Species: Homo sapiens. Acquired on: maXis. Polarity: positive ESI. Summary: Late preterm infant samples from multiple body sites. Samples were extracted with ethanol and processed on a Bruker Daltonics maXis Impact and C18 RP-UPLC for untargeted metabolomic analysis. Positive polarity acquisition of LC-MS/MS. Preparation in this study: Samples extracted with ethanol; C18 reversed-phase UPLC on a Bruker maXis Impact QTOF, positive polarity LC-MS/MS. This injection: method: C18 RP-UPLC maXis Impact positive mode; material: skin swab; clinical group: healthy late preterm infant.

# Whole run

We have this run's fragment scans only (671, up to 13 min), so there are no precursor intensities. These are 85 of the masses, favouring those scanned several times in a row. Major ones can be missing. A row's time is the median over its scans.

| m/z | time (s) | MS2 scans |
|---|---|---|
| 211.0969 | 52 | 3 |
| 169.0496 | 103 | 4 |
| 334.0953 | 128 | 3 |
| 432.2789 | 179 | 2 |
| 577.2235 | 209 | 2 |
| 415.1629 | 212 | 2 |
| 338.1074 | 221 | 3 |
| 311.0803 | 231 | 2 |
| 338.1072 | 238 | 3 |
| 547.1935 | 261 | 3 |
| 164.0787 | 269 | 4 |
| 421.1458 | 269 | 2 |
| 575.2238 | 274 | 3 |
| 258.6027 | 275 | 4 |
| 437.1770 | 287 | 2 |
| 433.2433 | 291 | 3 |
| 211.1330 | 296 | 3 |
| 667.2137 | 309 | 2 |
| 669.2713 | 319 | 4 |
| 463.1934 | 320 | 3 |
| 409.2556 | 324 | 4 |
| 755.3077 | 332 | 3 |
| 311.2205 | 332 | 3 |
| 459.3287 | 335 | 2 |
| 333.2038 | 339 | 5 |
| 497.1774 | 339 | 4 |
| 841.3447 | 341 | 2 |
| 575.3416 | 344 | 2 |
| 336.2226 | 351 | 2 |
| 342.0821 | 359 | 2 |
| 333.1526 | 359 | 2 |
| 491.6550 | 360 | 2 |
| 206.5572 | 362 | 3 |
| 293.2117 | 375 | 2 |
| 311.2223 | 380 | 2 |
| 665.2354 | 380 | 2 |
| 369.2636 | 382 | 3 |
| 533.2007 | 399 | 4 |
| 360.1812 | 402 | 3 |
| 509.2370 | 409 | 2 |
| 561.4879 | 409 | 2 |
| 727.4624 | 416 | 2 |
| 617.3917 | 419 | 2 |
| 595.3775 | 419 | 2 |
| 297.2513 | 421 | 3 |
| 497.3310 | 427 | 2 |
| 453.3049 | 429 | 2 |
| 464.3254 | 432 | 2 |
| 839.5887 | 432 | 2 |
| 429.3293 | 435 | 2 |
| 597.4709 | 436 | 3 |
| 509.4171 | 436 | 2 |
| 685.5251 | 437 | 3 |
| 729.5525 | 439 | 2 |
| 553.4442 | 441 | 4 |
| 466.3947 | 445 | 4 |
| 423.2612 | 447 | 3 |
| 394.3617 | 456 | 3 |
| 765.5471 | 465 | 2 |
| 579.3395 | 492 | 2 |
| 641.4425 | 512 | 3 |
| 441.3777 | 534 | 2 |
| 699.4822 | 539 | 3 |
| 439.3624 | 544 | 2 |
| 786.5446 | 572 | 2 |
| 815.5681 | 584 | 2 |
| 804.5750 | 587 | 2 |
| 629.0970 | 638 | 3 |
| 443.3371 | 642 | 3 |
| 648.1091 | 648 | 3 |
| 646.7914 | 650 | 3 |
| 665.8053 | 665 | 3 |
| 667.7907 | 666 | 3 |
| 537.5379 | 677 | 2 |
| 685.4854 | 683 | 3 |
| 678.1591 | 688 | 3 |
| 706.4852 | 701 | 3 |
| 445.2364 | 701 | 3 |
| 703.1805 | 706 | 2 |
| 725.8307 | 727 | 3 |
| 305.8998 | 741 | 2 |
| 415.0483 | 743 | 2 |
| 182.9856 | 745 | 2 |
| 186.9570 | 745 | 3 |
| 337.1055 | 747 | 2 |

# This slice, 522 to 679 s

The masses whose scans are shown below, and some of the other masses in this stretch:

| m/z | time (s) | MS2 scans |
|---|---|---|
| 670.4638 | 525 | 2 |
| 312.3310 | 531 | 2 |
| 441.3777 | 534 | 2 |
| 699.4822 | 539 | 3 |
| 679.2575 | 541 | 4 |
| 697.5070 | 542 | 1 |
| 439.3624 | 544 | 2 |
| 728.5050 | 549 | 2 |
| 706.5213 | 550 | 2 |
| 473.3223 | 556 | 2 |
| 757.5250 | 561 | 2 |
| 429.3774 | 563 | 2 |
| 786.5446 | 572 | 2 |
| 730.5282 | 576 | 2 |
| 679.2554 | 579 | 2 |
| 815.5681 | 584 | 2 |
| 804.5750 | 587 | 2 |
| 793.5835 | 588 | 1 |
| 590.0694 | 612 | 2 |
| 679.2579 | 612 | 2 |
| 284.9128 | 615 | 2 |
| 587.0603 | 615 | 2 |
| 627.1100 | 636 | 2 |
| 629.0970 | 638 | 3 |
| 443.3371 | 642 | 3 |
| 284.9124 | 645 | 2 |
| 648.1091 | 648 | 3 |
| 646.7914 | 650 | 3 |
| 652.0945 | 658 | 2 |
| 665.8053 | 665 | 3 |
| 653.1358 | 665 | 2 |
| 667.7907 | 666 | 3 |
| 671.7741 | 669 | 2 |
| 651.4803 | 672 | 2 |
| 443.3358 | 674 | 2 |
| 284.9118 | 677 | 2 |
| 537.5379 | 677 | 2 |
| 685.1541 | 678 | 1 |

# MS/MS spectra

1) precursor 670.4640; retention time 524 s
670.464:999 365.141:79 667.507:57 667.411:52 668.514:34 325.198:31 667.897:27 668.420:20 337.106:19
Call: Ion formula probably C38H65NNaO7+. Another ion of the same compound would help confirm this.

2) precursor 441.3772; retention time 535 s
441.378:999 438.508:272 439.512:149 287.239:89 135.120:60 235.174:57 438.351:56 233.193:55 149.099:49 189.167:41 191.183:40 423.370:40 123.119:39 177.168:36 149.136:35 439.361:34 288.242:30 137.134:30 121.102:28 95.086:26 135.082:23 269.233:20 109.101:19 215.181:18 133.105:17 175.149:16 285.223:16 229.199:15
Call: Ion formula probably C30H49O2+. This scan alone may not settle the call.

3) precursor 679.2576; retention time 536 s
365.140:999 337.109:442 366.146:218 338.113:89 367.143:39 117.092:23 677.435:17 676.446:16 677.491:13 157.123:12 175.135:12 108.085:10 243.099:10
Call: Formula candidates: C33H43O15+ 0.28; C31H44NaO15+ 0.08.

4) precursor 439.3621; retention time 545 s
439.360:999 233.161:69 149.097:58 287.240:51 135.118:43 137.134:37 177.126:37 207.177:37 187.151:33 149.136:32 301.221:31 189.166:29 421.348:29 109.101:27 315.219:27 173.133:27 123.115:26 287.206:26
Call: Likely formula C30H46O2 ([M+H]+, ion C30H47O2+). Class: Prenol lipids. This scan alone may not settle the call.
Possible structures for C30H46O2 [M+H]+ (probability):
  0.06 CC1(CO)CCC2(C)CCC3(C)C(=CC(=O)C4C5(C)CC=CC(C)(C)C5CCC43C)C2C1
  0.05 CC1CCC2(C)CCC3(C)C(=CC(=O)C4C5(C)CCC(=O)C(C)(C)C5CCC43C)C2C1C
  0.05 Olean-12-ene-3,11-dione, CC1(C)CCC2(C)CCC3(C)C(=CC(=O)C4C5(C)CCC(=O)C(C)(C)C5CCC43C)C2C1
  0.84 none of these
Peak formulas, by exact mass:
  439.360 = C30H47O2+ (precursor)
  421.348 = C30H45O+
  287.240 = C20H31O+
  207.177 = C14H23O+
  189.166 = C14H21+
  177.126 = C12H17O+
  173.133 = C13H17+
  149.097 = C10H13O+
  137.134 = C10H17+
  135.118 = C10H15+
  109.101 = C8H13+

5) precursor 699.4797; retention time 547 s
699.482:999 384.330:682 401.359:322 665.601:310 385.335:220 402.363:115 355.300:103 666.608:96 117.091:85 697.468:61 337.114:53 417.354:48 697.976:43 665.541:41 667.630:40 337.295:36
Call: Probably PC 30:4, C38H68NO8P, as [M+H]+. What was isolated is the M+1 isotope of that ion.

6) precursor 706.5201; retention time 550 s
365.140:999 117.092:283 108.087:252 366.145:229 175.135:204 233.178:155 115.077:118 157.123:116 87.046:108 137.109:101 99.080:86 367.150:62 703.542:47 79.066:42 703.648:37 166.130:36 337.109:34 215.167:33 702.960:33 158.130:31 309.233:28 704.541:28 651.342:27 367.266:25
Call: By mass alone: 137.109 C8H13N2+, 87.046 C4H7O2+.

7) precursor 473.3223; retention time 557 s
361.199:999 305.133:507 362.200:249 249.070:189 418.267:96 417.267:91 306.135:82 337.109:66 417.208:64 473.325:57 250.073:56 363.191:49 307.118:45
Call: Ion formula C29H46O3P+; adduct and structure open. This scan alone may not settle the call. Much of the strong signal is not assigned to this ion.

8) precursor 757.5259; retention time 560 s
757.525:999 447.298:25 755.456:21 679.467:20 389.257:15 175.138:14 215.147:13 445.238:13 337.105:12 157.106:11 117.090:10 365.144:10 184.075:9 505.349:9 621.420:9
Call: Ion formula probably C42H75N2NaO6P+. Another ion of the same compound would help confirm this.

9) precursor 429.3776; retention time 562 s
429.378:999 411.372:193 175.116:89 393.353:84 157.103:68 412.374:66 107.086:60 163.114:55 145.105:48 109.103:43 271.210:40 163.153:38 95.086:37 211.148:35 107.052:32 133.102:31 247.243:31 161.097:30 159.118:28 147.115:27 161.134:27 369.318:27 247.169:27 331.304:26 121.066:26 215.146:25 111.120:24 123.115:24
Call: Ion formula C29H49O2+; adduct and structure open. This scan alone may not settle the call.

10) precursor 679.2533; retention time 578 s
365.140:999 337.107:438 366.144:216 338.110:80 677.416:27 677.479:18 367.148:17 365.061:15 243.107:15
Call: Formula candidates: C40H39O10+ 0.13.

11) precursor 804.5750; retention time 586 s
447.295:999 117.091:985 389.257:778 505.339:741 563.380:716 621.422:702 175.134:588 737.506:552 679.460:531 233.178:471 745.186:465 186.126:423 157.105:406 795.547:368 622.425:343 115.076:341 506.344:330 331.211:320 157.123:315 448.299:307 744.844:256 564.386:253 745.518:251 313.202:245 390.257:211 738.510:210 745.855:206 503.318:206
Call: No annotation.

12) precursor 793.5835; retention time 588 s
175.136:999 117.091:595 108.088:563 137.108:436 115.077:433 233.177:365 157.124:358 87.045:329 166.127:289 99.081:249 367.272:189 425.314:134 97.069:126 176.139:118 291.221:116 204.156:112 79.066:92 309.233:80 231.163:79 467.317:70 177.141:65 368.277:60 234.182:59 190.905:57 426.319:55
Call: By mass alone: 137.108 C8H13N2+, 115.077 C6H11O2+, 87.045 C4H7O2+.

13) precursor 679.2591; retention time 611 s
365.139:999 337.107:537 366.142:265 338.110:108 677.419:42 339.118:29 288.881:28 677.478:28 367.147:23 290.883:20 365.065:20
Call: Formula candidates: C33H43O15+ 0.40.

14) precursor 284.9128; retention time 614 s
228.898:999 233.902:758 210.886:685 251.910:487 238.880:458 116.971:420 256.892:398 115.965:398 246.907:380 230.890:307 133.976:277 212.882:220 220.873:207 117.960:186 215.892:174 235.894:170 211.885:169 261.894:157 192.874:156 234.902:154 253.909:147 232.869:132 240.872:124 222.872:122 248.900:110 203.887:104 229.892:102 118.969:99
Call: Reads as inorganic or metal-containing ion.

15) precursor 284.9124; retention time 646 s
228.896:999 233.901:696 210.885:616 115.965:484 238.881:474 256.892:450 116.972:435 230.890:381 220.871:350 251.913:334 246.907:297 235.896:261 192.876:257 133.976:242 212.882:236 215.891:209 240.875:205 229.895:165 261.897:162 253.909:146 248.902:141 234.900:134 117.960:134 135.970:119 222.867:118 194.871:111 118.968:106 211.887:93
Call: Reads as inorganic or metal-containing ion.

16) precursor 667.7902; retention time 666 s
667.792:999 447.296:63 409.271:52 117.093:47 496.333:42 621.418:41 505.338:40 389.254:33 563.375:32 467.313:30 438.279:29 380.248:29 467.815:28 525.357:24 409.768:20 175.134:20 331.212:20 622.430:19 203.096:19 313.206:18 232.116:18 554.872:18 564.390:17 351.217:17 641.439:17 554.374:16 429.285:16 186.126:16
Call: By mass alone: 117.093 C6H13O2+.

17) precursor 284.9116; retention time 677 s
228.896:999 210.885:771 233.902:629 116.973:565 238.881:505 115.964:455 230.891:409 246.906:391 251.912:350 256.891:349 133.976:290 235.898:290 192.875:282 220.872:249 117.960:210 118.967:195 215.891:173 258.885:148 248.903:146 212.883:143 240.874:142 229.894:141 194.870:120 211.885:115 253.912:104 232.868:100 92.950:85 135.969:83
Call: Reads as inorganic or metal-containing ion.

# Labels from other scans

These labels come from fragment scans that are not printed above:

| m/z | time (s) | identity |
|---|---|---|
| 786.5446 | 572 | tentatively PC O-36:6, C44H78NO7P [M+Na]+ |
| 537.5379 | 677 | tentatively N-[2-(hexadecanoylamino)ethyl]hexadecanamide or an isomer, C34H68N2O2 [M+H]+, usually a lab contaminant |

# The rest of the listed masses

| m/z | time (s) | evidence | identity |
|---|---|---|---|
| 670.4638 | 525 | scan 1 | tentatively C38H65NNaO7+ |
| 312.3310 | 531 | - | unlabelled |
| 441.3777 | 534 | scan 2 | tentatively C30H49O2+ |
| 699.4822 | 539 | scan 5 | perhaps an isotope peak of C38H69NO8P+ |
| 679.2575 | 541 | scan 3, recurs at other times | unlabelled (perhaps background, or a peak's tail) |
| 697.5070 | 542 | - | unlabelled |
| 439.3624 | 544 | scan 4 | probably C30H46O2 [M+H]+ |
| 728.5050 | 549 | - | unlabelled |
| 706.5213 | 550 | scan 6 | unlabelled |
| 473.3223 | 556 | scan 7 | probably C29H46O3P+ (the spectrum may be mixed) |
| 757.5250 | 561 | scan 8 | tentatively C42H75N2NaO6P+ |
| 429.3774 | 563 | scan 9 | probably C29H49O2+ |
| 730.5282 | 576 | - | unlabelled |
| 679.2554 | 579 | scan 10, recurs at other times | unlabelled (perhaps background, or a peak's tail) |
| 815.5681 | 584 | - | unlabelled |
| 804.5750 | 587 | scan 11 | unlabelled |
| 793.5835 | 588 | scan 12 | unlabelled |
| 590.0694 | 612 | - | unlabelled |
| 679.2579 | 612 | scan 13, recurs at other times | unlabelled (perhaps background, or a peak's tail) |
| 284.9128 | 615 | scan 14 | probably an inorganic or metal-containing ion |
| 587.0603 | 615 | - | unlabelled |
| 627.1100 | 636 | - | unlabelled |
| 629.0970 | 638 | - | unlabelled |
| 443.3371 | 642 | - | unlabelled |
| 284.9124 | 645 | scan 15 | probably an inorganic or metal-containing ion |
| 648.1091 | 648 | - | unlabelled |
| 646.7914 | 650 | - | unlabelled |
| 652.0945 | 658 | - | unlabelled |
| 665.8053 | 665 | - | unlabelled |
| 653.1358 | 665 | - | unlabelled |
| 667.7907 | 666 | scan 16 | unlabelled |
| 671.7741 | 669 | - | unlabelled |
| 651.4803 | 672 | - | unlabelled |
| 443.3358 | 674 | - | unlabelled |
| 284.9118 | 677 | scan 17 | probably an inorganic or metal-containing ion |
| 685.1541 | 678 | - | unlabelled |